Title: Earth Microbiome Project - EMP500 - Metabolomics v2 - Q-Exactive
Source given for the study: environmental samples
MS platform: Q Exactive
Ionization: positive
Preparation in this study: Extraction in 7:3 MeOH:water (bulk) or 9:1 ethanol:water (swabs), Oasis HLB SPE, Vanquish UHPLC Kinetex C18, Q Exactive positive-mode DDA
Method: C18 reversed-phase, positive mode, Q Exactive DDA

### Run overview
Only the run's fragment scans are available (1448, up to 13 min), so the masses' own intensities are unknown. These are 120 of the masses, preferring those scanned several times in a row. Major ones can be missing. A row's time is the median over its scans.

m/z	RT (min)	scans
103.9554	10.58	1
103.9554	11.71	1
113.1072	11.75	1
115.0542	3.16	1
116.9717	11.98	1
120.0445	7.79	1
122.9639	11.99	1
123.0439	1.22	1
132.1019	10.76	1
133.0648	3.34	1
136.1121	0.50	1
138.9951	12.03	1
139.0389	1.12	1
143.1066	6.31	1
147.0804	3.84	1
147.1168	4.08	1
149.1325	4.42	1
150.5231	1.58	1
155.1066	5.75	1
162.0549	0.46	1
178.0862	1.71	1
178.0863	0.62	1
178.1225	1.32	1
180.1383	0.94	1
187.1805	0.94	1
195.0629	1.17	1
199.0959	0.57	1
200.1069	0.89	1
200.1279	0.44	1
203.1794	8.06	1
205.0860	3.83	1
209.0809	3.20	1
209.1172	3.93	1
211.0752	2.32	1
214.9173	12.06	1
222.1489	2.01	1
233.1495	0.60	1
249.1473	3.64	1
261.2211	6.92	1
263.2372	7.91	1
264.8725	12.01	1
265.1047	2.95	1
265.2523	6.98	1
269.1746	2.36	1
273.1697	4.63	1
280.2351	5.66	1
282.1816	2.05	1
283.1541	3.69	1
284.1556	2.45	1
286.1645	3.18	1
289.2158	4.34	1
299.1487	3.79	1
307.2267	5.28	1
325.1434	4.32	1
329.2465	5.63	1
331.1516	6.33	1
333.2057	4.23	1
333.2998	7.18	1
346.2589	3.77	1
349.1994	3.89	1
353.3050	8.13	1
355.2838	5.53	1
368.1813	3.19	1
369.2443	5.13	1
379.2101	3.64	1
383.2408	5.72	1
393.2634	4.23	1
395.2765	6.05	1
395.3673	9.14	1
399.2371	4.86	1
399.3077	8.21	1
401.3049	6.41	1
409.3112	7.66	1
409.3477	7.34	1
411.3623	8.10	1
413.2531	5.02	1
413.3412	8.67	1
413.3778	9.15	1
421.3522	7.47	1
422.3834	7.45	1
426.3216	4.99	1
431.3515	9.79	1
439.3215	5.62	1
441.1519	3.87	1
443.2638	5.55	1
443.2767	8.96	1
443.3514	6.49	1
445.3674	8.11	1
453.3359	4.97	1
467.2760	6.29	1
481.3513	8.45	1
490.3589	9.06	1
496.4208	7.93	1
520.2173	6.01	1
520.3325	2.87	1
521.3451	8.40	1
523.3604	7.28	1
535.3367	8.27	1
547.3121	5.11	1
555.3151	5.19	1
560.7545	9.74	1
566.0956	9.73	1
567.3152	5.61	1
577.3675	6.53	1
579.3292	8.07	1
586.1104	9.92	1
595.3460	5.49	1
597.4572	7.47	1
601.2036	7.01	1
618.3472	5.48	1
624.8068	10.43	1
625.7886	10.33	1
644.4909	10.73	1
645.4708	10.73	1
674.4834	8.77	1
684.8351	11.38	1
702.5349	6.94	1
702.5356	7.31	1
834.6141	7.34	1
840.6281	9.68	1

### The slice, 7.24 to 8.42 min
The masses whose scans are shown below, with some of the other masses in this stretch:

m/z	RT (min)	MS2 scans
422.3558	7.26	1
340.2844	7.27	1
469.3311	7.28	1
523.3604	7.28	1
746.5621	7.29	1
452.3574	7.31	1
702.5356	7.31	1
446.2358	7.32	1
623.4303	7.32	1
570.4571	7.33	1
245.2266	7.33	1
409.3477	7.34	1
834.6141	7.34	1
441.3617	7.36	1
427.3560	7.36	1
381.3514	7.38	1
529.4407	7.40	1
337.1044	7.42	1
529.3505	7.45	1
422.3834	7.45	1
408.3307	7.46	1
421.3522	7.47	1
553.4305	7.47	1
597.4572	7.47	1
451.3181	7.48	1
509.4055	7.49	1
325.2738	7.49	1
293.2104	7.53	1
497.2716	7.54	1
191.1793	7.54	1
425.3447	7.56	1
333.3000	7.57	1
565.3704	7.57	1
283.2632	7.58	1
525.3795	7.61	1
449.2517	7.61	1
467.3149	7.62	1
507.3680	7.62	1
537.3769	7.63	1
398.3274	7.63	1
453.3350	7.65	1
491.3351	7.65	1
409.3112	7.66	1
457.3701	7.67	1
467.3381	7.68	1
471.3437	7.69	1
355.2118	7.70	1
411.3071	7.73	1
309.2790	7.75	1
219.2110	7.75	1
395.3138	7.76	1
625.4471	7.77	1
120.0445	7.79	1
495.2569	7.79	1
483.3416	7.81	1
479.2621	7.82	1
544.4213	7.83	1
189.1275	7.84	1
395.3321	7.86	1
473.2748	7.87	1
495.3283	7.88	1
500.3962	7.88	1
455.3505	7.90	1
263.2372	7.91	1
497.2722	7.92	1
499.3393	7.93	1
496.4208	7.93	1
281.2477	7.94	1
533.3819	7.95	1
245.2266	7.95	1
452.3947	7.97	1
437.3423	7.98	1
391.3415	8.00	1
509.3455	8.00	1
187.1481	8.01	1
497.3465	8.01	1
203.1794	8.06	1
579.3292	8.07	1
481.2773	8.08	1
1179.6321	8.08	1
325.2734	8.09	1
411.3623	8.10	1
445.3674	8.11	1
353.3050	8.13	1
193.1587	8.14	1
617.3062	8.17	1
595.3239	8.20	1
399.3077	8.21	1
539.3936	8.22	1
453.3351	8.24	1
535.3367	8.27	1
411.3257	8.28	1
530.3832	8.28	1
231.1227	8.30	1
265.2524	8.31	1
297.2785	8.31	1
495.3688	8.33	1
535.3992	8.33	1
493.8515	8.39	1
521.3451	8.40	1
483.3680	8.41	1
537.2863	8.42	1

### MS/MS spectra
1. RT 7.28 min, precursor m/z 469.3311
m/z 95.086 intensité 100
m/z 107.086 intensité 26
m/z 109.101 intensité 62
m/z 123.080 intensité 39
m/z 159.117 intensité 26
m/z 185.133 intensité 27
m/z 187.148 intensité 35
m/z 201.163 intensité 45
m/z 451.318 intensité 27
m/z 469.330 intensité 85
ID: Fragment formulas: 201.163 C15H21+, 109.101 C8H13+, 95.086 C7H11+. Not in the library, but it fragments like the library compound (CC(=CCCC(C)C1CCC2(C)C3=CCC4C(C)(C)C(=O)CCC4(C)C3CCC12C)C(=O)O) offset by +13.9793 = +O -H2. So [M+H]+ of C30H44O4. The scaffold is a hypothesis.

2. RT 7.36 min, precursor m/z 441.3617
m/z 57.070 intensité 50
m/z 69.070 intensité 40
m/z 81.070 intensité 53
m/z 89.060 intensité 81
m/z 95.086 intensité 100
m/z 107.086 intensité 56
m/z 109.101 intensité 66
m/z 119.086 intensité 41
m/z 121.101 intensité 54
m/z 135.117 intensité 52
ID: Fragments with one fitting formula: 109.101 C8H13+, 107.086 C8H11+, 95.086 C7H11+, 89.060 C4H9O2+, 81.070 C6H9+. Often a marker: 89.060 (polyethylene glycol unit); isomers are possible.

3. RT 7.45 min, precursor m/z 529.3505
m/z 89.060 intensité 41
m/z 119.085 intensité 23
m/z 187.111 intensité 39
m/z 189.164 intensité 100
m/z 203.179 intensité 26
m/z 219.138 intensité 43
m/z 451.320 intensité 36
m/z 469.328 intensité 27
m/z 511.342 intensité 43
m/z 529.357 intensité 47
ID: Ion formula probably C30H50NaO6+. This ion alone may not settle the call.

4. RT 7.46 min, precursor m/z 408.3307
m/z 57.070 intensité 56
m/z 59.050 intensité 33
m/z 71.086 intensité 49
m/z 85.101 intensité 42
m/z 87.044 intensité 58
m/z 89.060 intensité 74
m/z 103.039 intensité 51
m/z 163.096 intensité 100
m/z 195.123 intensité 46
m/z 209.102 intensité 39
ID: Assigned product ions: 163.096 C7H15O4+, 87.044 C4H7O2+. Ion C21H46NO6+, likely [M+NH4]+ of C21H42O6; structure open. Class: Carboxylic acids and derivatives.

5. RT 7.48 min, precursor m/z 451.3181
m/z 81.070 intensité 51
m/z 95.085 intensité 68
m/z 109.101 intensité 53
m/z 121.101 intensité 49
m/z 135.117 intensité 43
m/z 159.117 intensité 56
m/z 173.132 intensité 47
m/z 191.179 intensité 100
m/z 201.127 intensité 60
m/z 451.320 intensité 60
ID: Composition C28H44NaO3+; not identified further. This ion alone may not settle the call.

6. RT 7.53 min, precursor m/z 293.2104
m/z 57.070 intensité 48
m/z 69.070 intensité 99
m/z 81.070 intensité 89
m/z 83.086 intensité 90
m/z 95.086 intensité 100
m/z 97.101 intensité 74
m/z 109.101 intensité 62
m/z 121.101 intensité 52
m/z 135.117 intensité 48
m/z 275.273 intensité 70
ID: Fragment formulas: 109.101 C8H13+, 97.101 C7H13+, 95.086 C7H11+, 83.086 C6H11+, 81.070 C6H9+, 69.070 C5H9+. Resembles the [M+H]+ spectrum of FA 18:2;O (m/z 297.2424); the precursor differs by -H4. Likely C18H28O3, observed as [M+H]+. Reads as four fewer hydrogens (two more double bonds or rings). The formula is firmer than the structure.

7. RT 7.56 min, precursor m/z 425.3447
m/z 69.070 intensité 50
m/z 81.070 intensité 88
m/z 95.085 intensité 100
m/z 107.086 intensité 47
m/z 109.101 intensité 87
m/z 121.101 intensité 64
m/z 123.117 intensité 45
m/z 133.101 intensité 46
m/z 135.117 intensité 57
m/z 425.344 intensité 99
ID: Ranked ion formulas (unconfirmed): C26H49O2S+ 0.17. Fragments with one fitting formula: 135.117 C10H15+, 109.101 C8H13+, 95.085 C7H11+, 81.070 C6H9+, 69.070 C5H9+.

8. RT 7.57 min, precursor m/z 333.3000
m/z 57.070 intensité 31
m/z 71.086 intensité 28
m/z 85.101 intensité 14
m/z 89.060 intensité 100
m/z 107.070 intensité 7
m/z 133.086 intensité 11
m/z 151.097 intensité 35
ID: Assigned product ions: 151.097 C6H15O4+, 57.070 C4H9+. [M+H]+ of C19H40O4; a weak lead is 2-[2-(2-tridecoxyethoxy)ethoxy]ethanol, CCCCCCCCCCCCCOCCOCCOCCO or something close to it. Class: Organooxygen compounds.

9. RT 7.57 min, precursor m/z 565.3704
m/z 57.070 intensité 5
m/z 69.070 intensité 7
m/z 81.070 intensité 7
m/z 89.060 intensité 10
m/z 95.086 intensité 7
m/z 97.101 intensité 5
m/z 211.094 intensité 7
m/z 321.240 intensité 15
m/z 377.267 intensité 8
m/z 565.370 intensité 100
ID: Ion formula probably C30H54NaO8+. This ion alone may not settle the call.

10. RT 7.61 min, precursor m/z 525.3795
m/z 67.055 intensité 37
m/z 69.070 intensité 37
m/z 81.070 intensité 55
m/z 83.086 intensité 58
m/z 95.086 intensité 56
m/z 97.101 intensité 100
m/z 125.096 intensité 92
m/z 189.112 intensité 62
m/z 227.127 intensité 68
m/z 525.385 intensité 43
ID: Assigned product ions: 125.096 C8H13O+, 97.101 C7H13+. Ion formula probably C30H53O7+.

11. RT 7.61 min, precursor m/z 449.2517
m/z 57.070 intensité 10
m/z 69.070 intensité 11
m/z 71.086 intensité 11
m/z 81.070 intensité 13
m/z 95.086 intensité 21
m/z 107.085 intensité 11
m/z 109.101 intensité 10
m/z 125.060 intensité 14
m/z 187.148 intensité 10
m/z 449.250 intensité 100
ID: Ion formula probably C23H38NaO7+. A better scan would help confirm this.

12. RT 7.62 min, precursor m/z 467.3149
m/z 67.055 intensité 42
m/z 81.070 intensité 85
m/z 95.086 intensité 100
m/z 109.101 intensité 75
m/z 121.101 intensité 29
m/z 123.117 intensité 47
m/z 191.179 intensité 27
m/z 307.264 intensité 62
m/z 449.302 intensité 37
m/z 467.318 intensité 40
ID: Ion formula probably C28H44NaO4+. This ion alone may not settle the call.

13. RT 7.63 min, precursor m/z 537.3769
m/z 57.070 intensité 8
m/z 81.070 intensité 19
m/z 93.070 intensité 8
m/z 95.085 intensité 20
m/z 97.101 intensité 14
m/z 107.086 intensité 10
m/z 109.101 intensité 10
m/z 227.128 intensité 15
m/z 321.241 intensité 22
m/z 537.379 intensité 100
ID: Fragments with one fitting formula: 109.101 C8H13+, 107.086 C8H11+, 97.101 C7H13+, 95.085 C7H11+, 81.070 C6H9+.

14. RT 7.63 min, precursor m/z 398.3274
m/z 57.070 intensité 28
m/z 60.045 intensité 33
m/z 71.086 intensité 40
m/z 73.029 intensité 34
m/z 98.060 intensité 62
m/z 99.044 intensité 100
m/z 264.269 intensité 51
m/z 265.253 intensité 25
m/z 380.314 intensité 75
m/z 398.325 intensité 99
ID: Assigned ions: 264.269 C18H34N+, 99.044 C5H7O2+, 98.060 C5H8NO+, 71.086 C5H11+. A weak lead: Cer 23:1;O4, C23H45NO5, [M+H-H2O]+.

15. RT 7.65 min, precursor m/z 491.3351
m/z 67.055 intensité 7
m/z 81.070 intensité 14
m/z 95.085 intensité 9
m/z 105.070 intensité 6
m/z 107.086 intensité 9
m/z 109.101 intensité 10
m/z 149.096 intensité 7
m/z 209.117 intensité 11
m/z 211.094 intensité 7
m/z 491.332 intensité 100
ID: Fragments with one fitting formula: 109.101 C8H13+, 107.086 C8H11+, 95.085 C7H11+, 81.070 C6H9+, 67.055 C5H7+.

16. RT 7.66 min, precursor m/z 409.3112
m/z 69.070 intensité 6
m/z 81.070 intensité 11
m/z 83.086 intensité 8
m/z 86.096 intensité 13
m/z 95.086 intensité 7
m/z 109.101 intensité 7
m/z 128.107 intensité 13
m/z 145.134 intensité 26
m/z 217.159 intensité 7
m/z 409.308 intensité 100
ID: Fragments with one fitting formula: 145.134 C7H17N2O+, 128.107 C7H14NO+, 86.096 C5H12N+, 83.086 C6H11+, 81.070 C6H9+. Often a marker: 86.096 (leucine or isoleucine immonium); isomers are possible.

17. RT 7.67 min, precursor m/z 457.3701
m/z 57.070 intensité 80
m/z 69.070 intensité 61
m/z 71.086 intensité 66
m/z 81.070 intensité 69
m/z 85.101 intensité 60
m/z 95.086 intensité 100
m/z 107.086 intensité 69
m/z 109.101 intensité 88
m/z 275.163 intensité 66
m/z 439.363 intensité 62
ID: Ranked ion formulas (unconfirmed): C27H53O3S+ 0.14. Fragments with one fitting formula: 109.101 C8H13+, 107.086 C8H11+, 95.086 C7H11+, 81.070 C6H9+, 57.070 C4H9+.

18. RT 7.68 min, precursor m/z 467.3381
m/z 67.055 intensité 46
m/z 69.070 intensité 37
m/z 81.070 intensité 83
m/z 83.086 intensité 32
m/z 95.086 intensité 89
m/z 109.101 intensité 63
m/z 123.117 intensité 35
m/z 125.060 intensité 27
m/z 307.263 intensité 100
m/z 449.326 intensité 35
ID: Assigned ions: 307.263 C20H35O2+, 95.086 C7H11+. Ion formula probably C27H47O6+.

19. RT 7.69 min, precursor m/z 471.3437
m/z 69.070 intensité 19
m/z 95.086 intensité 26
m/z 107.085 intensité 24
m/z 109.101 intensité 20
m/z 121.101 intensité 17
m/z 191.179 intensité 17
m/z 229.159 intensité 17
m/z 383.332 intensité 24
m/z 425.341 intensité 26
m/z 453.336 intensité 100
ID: Fragments with one fitting formula: 109.101 C8H13+, 107.085 C8H11+, 95.086 C7H11+, 69.070 C5H9+.

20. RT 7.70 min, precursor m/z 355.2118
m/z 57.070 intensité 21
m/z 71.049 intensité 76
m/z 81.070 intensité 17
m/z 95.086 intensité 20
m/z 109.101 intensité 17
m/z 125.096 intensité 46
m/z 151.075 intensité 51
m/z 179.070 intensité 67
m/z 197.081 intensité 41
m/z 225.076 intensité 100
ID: Assigned product ions: 225.076 C11H13O5+, 179.070 C10H11O3+, 71.049 C4H7O+. Ion C19H31O6+, likely [M+H]+ of C19H30O6; structure open.

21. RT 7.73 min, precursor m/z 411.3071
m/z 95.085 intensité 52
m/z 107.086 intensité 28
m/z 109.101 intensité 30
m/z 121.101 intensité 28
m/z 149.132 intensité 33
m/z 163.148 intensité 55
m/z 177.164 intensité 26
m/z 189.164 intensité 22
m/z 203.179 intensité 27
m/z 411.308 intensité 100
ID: Fragments with one fitting formula: 163.148 C12H19+, 149.132 C11H17+, 109.101 C8H13+, 107.086 C8H11+, 95.085 C7H11+.

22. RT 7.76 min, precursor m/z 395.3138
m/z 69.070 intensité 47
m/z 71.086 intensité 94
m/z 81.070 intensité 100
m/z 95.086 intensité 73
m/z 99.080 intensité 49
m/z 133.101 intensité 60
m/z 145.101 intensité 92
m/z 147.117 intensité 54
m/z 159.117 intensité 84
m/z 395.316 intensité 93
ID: Ion formula probably C27H40NO+. What was isolated is the M+1 isotope of that ion.

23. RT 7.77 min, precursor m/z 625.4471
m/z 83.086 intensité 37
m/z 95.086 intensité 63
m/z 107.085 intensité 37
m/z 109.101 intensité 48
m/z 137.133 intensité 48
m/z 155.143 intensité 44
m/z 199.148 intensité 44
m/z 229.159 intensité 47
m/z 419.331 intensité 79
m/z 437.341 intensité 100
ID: Assigned product ions: 437.341 C30H45O2+, 419.331 C30H43O+, 95.086 C7H11+. Composition C39H61O6+; not identified further.

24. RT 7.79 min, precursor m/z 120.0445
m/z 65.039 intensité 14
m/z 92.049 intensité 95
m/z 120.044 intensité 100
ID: Assigned ions: 92.049 C6H6N+, 65.039 C5H5+. [M+H-H2O]+ of C7H7NO2; best candidate, uncertain: 2-Aminobenzoic acid, Nc1ccccc1C(=O)O.
Chance of each structure for C7H7NO2 [M+H-H2O]+:
- 2-Aminobenzoic acid, Nc1ccccc1C(=O)O, p=64%
- other, p=36%

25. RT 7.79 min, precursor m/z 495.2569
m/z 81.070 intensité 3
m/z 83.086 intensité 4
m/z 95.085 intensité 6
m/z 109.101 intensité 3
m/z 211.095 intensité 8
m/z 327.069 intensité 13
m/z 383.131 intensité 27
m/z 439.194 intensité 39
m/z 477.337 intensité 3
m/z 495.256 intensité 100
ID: Ion C24H40NaO9+, likely [M+Na]+ of C24H40O9; structure open. This ion alone may not settle the call.

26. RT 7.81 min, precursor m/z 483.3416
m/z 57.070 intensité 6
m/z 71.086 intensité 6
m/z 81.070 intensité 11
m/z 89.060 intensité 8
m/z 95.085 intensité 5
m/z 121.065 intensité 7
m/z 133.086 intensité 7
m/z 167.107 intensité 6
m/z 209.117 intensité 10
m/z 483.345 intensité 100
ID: Ion formula probably C26H47N2O6+. This spectrum alone may not be enough to confirm it.
Chance of each structure for C26H43NO6 [M+NH4]+:
- glycohyocholic acid, CC(CCC(=O)NCC(=O)O)C1CCC2C3C(O)C(O)C4CC(O)CCC4(C)C3CCC12C, p=7%
- CC(CCC(=O)NCC(=O)O)C1CCC2C3(O)CCC4CC(O)CCC4(C)C3CC(O)C12C, p=3%
- glycocholic acid, CC(CCC(=O)NCC(=O)O)C1CCC2C3C(O)CC4CC(O)CCC4(C)C3CC(O)C12C, p=3%
- other, p=87%

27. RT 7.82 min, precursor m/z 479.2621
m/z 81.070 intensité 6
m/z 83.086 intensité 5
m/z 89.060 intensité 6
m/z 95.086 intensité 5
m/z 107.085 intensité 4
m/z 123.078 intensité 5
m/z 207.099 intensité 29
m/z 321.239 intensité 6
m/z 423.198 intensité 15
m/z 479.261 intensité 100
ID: Ion formula probably C24H40NaO8+.
Chance of each structure for C24H40O8 [M+Na]+:
- CC(C)COC(=O)C1C(C(=O)OCC(C)C)C(C(=O)OCC(C)C)C1C(=O)OCC(C)C, p=24%
- other, p=76%

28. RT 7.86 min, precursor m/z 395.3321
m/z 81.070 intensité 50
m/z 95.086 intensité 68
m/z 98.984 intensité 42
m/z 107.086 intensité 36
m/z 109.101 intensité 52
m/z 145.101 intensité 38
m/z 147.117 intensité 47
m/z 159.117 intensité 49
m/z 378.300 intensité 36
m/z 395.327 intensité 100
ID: Fragments with one fitting formula: 159.117 C12H15+, 147.117 C11H15+, 109.101 C8H13+, 95.086 C7H11+, 81.070 C6H9+.

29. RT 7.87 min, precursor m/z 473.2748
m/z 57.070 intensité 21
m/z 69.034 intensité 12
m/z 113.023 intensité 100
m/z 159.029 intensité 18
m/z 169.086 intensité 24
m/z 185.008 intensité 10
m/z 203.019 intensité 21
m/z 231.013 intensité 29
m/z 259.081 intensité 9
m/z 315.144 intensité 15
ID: Comes out with scan 25, and the two masses fit one molecule, C24H40O9, as [M+Na]+ there and [M+H]+ here. That would make the ion C24H41O9+.
Chance of each structure for C24H40O9 [M+H]+:
- tetrabutyl oxolane-2,3,4,5-tetracarboxylate, CCCCOC(=O)C1OC(C(=O)OCCCC)C(C(=O)OCCCC)C1C(=O)OCCCC, p=15%
- tetrakis(2-methylpropyl) oxolane-2,3,4,5-tetracarboxylate, CC(C)COC(=O)C1OC(C(=O)OCC(C)C)C(C(=O)OCC(C)C)C1C(=O)OCC(C)C, p=13%
- other, p=72%

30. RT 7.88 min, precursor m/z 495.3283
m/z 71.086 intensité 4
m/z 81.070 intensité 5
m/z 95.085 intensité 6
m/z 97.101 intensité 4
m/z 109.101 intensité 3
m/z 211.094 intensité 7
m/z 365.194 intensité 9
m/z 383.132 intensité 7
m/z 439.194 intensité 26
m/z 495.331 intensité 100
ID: Ion formula probably C26H48NaO7+. This ion alone may not settle the call.

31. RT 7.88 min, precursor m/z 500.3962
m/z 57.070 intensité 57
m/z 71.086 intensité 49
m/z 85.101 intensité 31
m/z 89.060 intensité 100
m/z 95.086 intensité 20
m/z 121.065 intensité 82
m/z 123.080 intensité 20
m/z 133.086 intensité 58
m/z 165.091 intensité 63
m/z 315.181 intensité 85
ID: Assigned product ions: 315.181 C16H27O6+, 165.091 C10H13O2+, 121.065 C8H9O+. [M+NH4]+ of C28H50O6; a weak lead is CCCCCCCCCCCCc1ccc(OCCOCCOCCOCCOCCO)cc1 or something close to it. Class: Benzene and substituted derivatives.
Chance of each structure for C28H50O6 [M+NH4]+:
- CCCCCCCCCCCCc1ccc(OCCOCCOCCOCCOCCO)cc1, p=17%
- CCCCCCCCCC(C)(C)c1ccc(OCCOCCOCCOCCOCCO)cc1 (in silico), p=5%
- other, p=78%

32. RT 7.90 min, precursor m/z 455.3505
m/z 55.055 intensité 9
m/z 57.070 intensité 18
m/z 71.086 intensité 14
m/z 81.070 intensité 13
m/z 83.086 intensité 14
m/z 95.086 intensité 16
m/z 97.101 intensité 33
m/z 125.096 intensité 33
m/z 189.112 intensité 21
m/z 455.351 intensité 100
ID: Ion formula probably C30H47O3+. A better scan would help confirm this.

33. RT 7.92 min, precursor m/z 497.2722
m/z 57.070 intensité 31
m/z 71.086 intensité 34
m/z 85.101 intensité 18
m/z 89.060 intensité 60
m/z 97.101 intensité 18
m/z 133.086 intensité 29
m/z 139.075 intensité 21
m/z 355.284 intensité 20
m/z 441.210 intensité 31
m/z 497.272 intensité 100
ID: Ion C24H42NaO9+, likely [M+Na]+ of C24H42O9; structure open. A better scan would help confirm this.

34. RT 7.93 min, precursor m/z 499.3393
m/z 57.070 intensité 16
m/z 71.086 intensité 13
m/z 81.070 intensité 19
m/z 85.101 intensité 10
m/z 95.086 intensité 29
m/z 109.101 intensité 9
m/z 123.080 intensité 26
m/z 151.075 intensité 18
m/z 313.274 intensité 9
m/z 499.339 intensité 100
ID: Composition C29H48NaO5+; not identified further. This ion alone may not settle the call.

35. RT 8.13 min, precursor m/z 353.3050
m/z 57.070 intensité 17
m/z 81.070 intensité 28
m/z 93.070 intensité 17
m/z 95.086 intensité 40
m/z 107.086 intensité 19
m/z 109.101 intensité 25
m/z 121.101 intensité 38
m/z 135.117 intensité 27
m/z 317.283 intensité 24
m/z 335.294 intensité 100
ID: Fragments: 335.294 C22H39O2+, 95.086 C7H11+, 81.070 C6H9+. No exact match. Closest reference: 8-hydroxy-8-(3-octyloxiran-2-yl)octanoic acid, CCCCCCCCC1OC1C(O)CCCCCCC(=O)O ([M+H-H2O]+ 297.2424), shifted by +56.0626 (+C4H8). That gives C22H41O3+. Likely change: C4H8 more (longer chain). The scaffold is a hypothesis.

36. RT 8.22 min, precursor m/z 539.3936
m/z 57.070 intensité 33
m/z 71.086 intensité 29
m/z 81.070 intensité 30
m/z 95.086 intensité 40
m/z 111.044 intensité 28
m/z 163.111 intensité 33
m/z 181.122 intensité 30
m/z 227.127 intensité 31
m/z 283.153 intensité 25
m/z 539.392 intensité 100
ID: Peaks explained: 227.127 C12H19O4+, 181.122 C11H17O2+, 163.111 C11H15O+, 95.086 C7H11+, 81.070 C6H9+, 57.070 C4H9+. Composition C31H55O7+; not identified further.

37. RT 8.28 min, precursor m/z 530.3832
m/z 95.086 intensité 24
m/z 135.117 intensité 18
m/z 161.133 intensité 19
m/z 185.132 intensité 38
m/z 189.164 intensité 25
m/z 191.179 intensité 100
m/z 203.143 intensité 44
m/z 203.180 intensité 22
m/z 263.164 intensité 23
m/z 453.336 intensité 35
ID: Fragment formulas: 203.143 C14H19O+, 191.179 C14H23+, 185.132 C14H17+. Ion C32H52NO5+, likely [M+NH4]+ of C32H48O5; structure open.

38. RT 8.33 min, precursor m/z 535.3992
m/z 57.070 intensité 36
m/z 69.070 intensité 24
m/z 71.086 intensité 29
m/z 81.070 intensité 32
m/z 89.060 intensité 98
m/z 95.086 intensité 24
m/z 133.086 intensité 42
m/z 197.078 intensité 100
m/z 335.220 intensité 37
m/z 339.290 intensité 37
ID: Ion formula probably C32H55O6+. A better scan would help confirm this.

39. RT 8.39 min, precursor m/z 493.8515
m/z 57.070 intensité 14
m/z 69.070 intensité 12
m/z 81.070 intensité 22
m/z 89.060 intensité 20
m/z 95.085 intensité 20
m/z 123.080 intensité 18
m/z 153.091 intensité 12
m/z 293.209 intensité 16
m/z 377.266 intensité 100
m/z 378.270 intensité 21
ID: Fragments with one fitting formula: 123.080 C8H11O+, 95.085 C7H11+, 89.060 C4H9O2+, 81.070 C6H9+, 69.070 C5H9+. Often a marker: 89.060 (polyethylene glycol unit); isomers are possible.

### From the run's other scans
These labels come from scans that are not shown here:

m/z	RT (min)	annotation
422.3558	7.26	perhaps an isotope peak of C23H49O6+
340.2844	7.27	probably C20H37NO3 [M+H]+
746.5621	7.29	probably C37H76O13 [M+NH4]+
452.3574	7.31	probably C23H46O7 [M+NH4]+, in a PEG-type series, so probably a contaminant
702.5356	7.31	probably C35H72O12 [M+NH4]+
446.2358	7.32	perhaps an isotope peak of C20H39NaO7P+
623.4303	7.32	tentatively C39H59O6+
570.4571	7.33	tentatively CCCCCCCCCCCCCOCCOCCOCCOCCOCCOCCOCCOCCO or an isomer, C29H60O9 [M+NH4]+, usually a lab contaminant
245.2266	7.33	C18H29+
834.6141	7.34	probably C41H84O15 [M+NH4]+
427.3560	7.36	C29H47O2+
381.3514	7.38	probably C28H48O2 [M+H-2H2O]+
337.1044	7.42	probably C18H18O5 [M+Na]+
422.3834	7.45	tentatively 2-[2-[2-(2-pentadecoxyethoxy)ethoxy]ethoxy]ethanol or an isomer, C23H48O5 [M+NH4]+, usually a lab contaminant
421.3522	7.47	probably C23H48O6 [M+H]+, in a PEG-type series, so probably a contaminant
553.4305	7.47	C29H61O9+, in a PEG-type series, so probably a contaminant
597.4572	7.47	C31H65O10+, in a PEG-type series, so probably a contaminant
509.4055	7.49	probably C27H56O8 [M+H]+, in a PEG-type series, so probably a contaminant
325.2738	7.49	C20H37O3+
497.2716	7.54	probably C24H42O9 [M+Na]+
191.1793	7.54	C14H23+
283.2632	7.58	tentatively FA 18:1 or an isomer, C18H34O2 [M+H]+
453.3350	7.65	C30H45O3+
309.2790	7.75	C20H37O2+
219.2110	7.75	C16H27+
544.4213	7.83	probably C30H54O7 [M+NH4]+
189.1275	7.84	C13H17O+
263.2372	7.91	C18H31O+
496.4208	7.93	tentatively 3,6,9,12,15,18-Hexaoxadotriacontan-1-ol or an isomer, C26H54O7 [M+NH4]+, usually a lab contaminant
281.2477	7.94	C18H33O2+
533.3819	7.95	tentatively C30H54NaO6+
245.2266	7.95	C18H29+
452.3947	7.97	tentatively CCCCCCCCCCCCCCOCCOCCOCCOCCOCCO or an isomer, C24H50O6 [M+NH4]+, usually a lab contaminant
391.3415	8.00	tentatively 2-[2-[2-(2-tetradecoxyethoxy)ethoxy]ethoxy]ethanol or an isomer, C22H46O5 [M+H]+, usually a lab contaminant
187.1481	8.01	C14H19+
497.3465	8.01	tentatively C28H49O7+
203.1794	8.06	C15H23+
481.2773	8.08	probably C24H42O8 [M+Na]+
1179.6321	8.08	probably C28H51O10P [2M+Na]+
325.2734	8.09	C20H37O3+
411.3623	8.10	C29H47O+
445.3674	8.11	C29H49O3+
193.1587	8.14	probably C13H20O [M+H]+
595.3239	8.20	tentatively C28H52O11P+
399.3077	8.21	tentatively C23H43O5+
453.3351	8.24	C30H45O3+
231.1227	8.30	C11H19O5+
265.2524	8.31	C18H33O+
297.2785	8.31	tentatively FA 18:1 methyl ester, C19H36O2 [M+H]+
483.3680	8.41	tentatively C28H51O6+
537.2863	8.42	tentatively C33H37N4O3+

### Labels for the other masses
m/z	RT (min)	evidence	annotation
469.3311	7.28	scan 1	probably C30H44O4 [M+H]+
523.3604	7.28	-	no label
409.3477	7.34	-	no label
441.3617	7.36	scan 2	no label
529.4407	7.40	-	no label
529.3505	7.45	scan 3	tentatively C30H50NaO6+
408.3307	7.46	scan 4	probably C21H42O6 [M+NH4]+, in a PEG-type series, so probably a contaminant
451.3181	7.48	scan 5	probably C28H44NaO3+
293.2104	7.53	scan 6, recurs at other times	probably C18H28O3 [M+H]+ (perhaps background, or a peak's tail)
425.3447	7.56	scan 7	no label
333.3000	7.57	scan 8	tentatively 2-[2-(2-tridecoxyethoxy)ethoxy]ethanol or an isomer, C19H40O4 [M+H]+, usually a lab contaminant
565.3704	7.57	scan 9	tentatively C30H54NaO8+
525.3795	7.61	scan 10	tentatively C30H53O7+
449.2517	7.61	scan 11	tentatively C23H38NaO7+
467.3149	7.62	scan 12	tentatively C28H44NaO4+
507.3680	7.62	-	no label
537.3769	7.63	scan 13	no label
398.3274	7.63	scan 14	tentatively Cer 23:1;O4, C23H45NO5 [M+H-H2O]+
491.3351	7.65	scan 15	no label
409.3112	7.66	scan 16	no label
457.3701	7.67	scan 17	no label
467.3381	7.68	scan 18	tentatively C27H47O6+
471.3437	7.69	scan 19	no label
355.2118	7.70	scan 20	probably C19H30O6 [M+H]+
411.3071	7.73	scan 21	no label
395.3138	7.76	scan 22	perhaps an isotope peak of C27H40NO+
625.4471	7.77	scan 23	C39H61O6+
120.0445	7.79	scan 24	tentatively 2-Aminobenzoic acid, C7H7NO2 [M+H-H2O]+
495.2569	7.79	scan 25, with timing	probably [M+Na]+ of the molecule that gives 473.2748 (C24H40O9)
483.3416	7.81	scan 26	tentatively C26H47N2O6+
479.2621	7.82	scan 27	tentatively C24H40NaO8+
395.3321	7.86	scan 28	no label
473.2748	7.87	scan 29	probably C24H40O9 [M+H]+
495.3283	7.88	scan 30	tentatively C26H48NaO7+
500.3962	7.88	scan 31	tentatively CCCCCCCCCCCCc1ccc(OCCOCCOCCOCCOCCO)cc1 or an isomer, C28H50O6 [M+NH4]+, usually a lab contaminant
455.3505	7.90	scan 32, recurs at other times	tentatively C30H47O3+ (perhaps background, or a peak's tail)
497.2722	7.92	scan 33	probably C24H42O9 [M+Na]+
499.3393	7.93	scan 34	probably C29H48NaO5+
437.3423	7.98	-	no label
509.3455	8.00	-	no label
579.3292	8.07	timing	probably [M+H]+ of the molecule that gives 1179.6321 (C28H51O10P)
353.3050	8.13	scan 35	C22H41O3+
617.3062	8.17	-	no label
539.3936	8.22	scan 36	C31H55O7+
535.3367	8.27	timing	probably [M+Na]+ of the molecule that gives 530.3832 (C32H48O5)
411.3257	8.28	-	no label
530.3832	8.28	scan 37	probably C32H48O5 [M+NH4]+
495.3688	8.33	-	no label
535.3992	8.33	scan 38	tentatively C32H55O6+
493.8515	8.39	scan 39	no label
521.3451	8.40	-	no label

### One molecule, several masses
- At 7.87 min, 2 masses probably come from one molecule, C24H40O9: 473.2748 [M+H]+ and 495.2569 [M+Na]+.
- At 8.08 min, 2 masses probably come from one molecule, C28H51O10P: 1179.6321 [2M+Na]+ and 579.3292 [M+H]+.
- At 8.28 min, 2 masses probably come from one molecule, C32H48O5: 530.3832 [M+NH4]+ and 535.3367 [M+Na]+.